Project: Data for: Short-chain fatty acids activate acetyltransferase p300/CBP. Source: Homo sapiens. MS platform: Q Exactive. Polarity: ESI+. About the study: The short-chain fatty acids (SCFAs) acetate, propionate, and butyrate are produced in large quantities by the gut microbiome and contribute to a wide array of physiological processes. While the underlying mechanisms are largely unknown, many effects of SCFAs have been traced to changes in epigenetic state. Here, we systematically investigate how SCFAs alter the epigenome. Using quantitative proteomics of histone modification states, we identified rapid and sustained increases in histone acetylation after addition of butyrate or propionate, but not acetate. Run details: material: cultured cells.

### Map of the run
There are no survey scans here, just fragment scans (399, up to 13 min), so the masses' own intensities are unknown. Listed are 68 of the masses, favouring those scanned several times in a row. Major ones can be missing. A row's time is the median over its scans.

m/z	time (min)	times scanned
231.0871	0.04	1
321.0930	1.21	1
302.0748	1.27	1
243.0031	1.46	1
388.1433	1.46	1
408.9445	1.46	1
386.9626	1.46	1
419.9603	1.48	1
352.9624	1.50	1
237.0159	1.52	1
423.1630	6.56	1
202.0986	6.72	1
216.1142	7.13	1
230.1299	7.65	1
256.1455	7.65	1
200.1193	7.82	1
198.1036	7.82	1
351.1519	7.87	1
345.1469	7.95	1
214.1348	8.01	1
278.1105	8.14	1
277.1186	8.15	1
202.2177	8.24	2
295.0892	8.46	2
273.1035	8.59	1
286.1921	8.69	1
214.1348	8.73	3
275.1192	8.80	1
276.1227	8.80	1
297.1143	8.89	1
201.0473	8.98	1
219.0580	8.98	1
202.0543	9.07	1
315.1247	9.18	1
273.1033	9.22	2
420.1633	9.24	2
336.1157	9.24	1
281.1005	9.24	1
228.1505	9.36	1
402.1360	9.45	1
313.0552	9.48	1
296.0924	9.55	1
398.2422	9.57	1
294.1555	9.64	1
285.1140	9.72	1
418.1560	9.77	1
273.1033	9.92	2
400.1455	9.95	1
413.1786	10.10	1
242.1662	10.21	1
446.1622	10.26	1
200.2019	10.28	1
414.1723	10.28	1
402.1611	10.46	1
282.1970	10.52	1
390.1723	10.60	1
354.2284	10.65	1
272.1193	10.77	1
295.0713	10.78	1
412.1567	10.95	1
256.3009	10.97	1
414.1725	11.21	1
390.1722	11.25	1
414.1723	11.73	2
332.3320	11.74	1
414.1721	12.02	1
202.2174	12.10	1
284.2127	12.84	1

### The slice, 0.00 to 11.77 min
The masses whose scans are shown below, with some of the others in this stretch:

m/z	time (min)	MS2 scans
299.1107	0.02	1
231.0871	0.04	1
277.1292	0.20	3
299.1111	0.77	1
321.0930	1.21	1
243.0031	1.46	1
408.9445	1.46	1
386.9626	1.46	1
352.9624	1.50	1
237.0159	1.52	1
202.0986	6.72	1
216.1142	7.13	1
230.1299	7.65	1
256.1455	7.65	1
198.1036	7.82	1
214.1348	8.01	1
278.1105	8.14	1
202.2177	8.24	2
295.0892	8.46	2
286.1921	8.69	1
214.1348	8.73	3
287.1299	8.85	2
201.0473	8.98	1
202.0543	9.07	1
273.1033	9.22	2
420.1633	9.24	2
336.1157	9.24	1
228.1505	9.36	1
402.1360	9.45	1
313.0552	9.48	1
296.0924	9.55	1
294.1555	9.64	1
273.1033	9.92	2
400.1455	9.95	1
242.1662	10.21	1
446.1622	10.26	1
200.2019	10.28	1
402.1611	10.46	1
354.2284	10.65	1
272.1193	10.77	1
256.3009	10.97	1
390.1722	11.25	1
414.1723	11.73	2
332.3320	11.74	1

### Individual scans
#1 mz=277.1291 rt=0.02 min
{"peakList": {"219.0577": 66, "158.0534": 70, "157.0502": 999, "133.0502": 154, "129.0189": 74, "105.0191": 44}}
C12H20O7, seen as [M+H]+. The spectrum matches Triethyl citrate, CCOC(=O)CC(O)(CC(=O)OCC)C(=O)OCC (MSI level 2).
Peak assignments:
- 105.0191 C3H5O4+

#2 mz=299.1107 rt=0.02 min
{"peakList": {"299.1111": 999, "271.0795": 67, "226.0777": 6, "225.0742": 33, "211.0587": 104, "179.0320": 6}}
Triethyl citrate, CCOC(=O)CC(O)(CC(=O)OCC)C(=O)OCC; C12H20O7, [M+Na]+. No standard was run. Likely class: Carboxylic acids and derivatives.
Chance of each structure for C12H20O7 [M+Na]+:
- Triethyl citrate, CCOC(=O)CC(O)(CC(=O)OCC)C(=O)OCC: 0.93
- something else: 0.07
Peak assignments:
- 179.0320 C7H8NaO4+
- 211.0587 C8H12NaO5+
- 225.0742 C9H14NaO5+
- 271.0795 C10H16NaO7+
- 299.1111 C12H20NaO7+ (precursor)

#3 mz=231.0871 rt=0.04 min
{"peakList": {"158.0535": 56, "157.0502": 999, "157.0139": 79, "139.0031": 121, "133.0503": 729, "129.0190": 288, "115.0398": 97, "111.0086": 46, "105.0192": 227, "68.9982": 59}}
C10H15O6+; most likely C10H14O6 as [M+H]+. No structure assigned.
Chance of each structure:
- 5-ethoxy-3-ethoxycarbonyl-3-hydroxy-5-oxopentanoic acid, CCOC(=O)CC(O)(CC(=O)O)C(=O)OCC as [M+H-H2O]+: 0.07
- CCOC(=O)CC(=O)CC(=O)C(=O)OCC as [M+H]+ (in silico): 0.06
- CCOC(=O)CC(O)(CC(=O)OCC)C(=O)O as [M+H-H2O]+: 0.05
- something else: 0.82
Peak assignments:
- 68.9982 C3HO2+
- 105.0192 C3H5O4+
- 111.0086 C5H3O3+
- 115.0398 C5H7O3+
- 157.0139 C6H5O5+

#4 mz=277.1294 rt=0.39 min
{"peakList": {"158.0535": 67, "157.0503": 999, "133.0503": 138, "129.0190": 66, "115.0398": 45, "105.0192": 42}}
Triethyl citrate, C12H20O7, [M+H]+, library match (level 2). SMILES CCOC(=O)CC(O)(CC(=O)OCC)C(=O)OCC. (Organic acids and derivatives / Carboxylic acids and derivatives).
Peak assignments:
- 105.0192 C3H5O4+
- 115.0398 C5H7O3+

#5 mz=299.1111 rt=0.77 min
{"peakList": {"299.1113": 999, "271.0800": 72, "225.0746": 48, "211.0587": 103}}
Triethyl citrate, CCOC(=O)CC(O)(CC(=O)OCC)C(=O)OCC; C12H20O7, [M+Na]+. No standard was run. Likely class: Carboxylic acids and derivatives.
Chance of each structure for C12H20O7 [M+Na]+:
- Triethyl citrate, CCOC(=O)CC(O)(CC(=O)OCC)C(=O)OCC: 0.93
- something else: 0.07
Peak assignments:
- 211.0587 C8H12NaO5+
- 225.0746 C9H14NaO5+
- 271.0800 C10H16NaO7+
- 299.1113 C12H20NaO7+ (precursor)

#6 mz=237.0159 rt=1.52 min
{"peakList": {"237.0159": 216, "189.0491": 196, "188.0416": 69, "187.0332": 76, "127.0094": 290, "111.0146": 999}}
C10H9N2OS2+; most likely C10H8N2OS2 as [M+H]+. No structure assigned. Likely class: Pyridines and derivatives.
Chance of each structure for C10H8N2OS2 [M+H]+:
- 2-pyridin-2-ylsulfinylsulfanylpyridine, [O-][S+](Sc1ccccn1)c1ccccn1: 0.43
- 1-oxido-2-(pyridin-2-yldisulfanyl)pyridin-1-ium, [O-][n+]1ccccc1SSc1ccccn1: 0.07
- 4-pyridin-4-ylsulfinylsulfanylpyridine, O=S(Sc1ccncc1)c1ccncc1: 0.04
- something else: 0.46
Peak assignments:
- 111.0146 C5H5NS+•
- 127.0094 C5H5NOS+•
- 187.0332 C10H7N2S+
- 189.0491 C10H9N2S+
- 237.0159 C10H9N2OS2+ (precursor)

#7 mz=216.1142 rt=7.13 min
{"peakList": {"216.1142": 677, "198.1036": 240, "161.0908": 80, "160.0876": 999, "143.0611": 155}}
C12H14N3O+; most likely C12H13N3O as [M+H]+. No structure assigned. Likely class: Quinolines and derivatives.
Chance of each structure for C12H13N3O [M+H]+:
- CCC(=O)NNc1ccc2ccccc2n1 (in silico): 0.19
- something else: 0.81
Peak assignments:
- 143.0611 C9H7N2+
- 160.0876 C9H10N3+
- 198.1036 C12H12N3+
- 216.1142 C12H14N3O+ (precursor)

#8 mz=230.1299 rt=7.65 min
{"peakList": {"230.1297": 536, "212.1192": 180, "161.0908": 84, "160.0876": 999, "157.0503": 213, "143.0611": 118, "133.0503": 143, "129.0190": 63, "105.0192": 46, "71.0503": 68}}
C13H16N3O+; most likely C13H15N3O as [M+H]+. No structure assigned.
Chance of each structure for C13H15N3O [M+H]+:
- CCCC(=O)NNc1ccc2ccccc2n1 (in silico): 0.09
- CC(C)C(=O)NNc1ccc2ccccc2n1 (in silico): 0.04
- something else: 0.87
Peak assignments:
- 71.0503 C4H7O+
- 143.0611 C9H7N2+
- 160.0876 C9H10N3+
- 212.1192 C13H14N3+
- 230.1297 C13H16N3O+ (precursor)

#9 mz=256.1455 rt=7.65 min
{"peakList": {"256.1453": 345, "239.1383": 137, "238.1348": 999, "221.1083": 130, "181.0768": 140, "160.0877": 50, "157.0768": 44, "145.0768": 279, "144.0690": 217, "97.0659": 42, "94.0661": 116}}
C15H18N3O+; most likely C15H17N3O as [M+H]+. No structure assigned. Likely class: Quinolines and derivatives.
Chance of each structure for C15H17N3O [M+H]+:
- CC(=O)CCC(C)=NNc1ccc2ccccc2n1 (in silico): 0.16
- something else: 0.84
Peak assignments:
- 94.0661 C6H8N+
- 97.0659 C6H9O+
- 144.0690 C9H8N2+•
- 145.0768 C9H9N2+
- 157.0768 C10H9N2+
- 160.0877 C9H10N3+
- 181.0768 C12H9N2+
- 221.1083 C15H13N2+
- 238.1348 C15H16N3+
- 256.1453 C15H18N3O+ (precursor)

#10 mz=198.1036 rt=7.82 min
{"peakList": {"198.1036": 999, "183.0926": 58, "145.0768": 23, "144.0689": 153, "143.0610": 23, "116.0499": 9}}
C12H12N3+; most likely C12H11N3 as [M+H]+. No structure assigned.
Peak assignments:
- 116.0499 C8H6N+
- 143.0610 C9H7N2+
- 144.0689 C9H8N2+•
- 145.0768 C9H9N2+
- 198.1036 C12H12N3+ (precursor)

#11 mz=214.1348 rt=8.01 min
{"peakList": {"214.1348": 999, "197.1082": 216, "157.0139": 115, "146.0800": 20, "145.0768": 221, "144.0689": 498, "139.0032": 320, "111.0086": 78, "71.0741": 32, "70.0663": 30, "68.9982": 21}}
C13H16N3+; most likely C13H15N3 as [M+H]+. No structure assigned.
Peak assignments:
- 70.0663 C4H8N+
- 144.0689 C9H8N2+•
- 145.0768 C9H9N2+
- 197.1082 C13H13N2+
- 214.1348 C13H16N3+ (precursor)

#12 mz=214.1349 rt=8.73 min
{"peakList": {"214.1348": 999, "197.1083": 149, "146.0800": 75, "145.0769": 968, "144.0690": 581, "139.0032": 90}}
C13H16N3+; most likely C13H15N3 as [M+H]+. No structure assigned.
Peak assignments:
- 144.0690 C9H8N2+•
- 145.0769 C9H9N2+
- 197.1083 C13H13N2+
- 214.1348 C13H16N3+ (precursor)

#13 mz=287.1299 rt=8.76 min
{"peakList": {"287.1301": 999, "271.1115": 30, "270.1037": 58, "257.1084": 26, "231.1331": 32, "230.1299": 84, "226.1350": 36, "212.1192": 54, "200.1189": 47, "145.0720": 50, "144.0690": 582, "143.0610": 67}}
Ion formula probably C18H15N4+.
Peak assignments:
- 143.0610 C9H7N2+
- 144.0690 C9H8N2+•
- 270.1037 C18H12N3+
- 287.1301 C18H15N4+ (precursor)

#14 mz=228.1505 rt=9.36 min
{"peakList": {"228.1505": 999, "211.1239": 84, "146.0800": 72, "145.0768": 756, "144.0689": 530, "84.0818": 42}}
C14H18N3+; most likely C14H17N3 as [M+H]+. No structure assigned. Likely class: Quinolines and derivatives.
Peak assignments:
- 84.0818 C5H10N+
- 144.0689 C9H8N2+•
- 145.0768 C9H9N2+
- 211.1239 C14H15N2+
- 228.1505 C14H18N3+ (precursor)

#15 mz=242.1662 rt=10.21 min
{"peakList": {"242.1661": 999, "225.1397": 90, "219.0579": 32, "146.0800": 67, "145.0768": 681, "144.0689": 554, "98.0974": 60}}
C15H20N3+; most likely C15H19N3 as [M+H]+. No structure assigned.
Peak assignments:
- 98.0974 C6H12N+
- 144.0689 C9H8N2+•
- 145.0768 C9H9N2+
- 225.1397 C15H17N2+
- 242.1661 C15H20N3+ (precursor)

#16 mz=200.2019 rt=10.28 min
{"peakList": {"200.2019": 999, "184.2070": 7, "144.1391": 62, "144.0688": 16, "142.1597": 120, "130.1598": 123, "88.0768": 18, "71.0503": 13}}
C12H26NO+; most likely C12H25NO as [M+H]+. No structure assigned.
Chance of each structure for C12H25NO [M+H]+:
- N,N-dibutylbutanamide, CCCCN(CCCC)C(=O)CCC: 0.17
- 4-(dibutylamino)butanal, CCCCN(CCCC)CCCC=O: 0.07
- something else: 0.76
Peak assignments:
- 71.0503 C4H7O+
- 88.0768 C4H10NO+
- 130.1598 C8H20N+
- 142.1597 C9H20N+
- 144.1391 C8H18NO+
- 200.2019 C12H26NO+ (precursor)

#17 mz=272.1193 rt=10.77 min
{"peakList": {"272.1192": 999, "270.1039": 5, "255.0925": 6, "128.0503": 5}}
Ion formula C18H14N3+; adduct and structure open.
Peak assignments:
- 128.0503 C9H6N+
- 255.0925 C18H11N2+
- 272.1192 C18H14N3+ (precursor)

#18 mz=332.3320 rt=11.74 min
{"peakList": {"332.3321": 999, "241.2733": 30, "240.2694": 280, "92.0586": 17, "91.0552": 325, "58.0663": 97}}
[M]+ of C23H42N: Benzyl-dimethyl-tetradecylammonium, CCCCCCCCCCCCCC[N+](C)(C)Cc1ccccc1, or an isomer much like it. Likely class: Benzene and substituted derivatives.
Peak assignments:
- 58.0663 C3H8N+
- 91.0552 C7H7+
- 240.2694 C16H34N+
- 332.3321 C23H42N+ (precursor)

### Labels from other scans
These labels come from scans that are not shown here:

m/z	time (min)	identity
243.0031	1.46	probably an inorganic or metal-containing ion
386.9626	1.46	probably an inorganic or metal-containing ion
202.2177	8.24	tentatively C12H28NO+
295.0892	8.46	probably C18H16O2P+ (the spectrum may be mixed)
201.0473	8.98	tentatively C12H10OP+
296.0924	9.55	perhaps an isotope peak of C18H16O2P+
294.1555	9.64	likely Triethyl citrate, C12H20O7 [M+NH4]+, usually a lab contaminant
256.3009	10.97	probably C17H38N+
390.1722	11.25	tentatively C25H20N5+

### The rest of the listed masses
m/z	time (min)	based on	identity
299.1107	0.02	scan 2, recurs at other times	Triethyl citrate, C12H20O7 [M+Na]+, usually a lab contaminant (perhaps background, or a peak's tail)
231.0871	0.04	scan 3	probably C10H14O6 [M+H]+
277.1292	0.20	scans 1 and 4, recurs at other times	putatively Triethyl citrate, C12H20O7 [M+H]+, usually a lab contaminant (perhaps background, or a peak's tail)
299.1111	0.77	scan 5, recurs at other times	Triethyl citrate, C12H20O7 [M+Na]+, usually a lab contaminant (perhaps background, or a peak's tail)
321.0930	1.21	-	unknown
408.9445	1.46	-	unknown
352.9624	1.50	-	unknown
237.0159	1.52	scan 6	probably C10H8N2OS2 [M+H]+
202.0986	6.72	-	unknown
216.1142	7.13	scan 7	probably C12H13N3O [M+H]+
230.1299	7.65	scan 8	probably C13H15N3O [M+H]+
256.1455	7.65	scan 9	probably C15H17N3O [M+H]+
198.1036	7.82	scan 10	probably C12H11N3 [M+H]+
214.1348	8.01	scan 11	probably C13H15N3 [M+H]+
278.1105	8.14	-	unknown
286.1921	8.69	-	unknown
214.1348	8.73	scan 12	probably C13H15N3 [M+H]+
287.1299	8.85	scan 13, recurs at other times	tentatively C18H15N4+ (perhaps background, or a peak's tail)
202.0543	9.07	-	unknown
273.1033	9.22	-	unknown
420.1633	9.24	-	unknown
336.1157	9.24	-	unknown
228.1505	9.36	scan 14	probably C14H17N3 [M+H]+
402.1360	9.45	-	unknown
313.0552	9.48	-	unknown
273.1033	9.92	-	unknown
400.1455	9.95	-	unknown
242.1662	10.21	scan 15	probably C15H19N3 [M+H]+
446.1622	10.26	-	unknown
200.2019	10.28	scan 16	probably C12H25NO [M+H]+
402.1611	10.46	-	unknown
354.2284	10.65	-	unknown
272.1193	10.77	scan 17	C18H14N3+
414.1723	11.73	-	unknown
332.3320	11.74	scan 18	Benzyl-dimethyl-tetradecylammonium or an isomer, C23H42N [M]+, usually a lab contaminant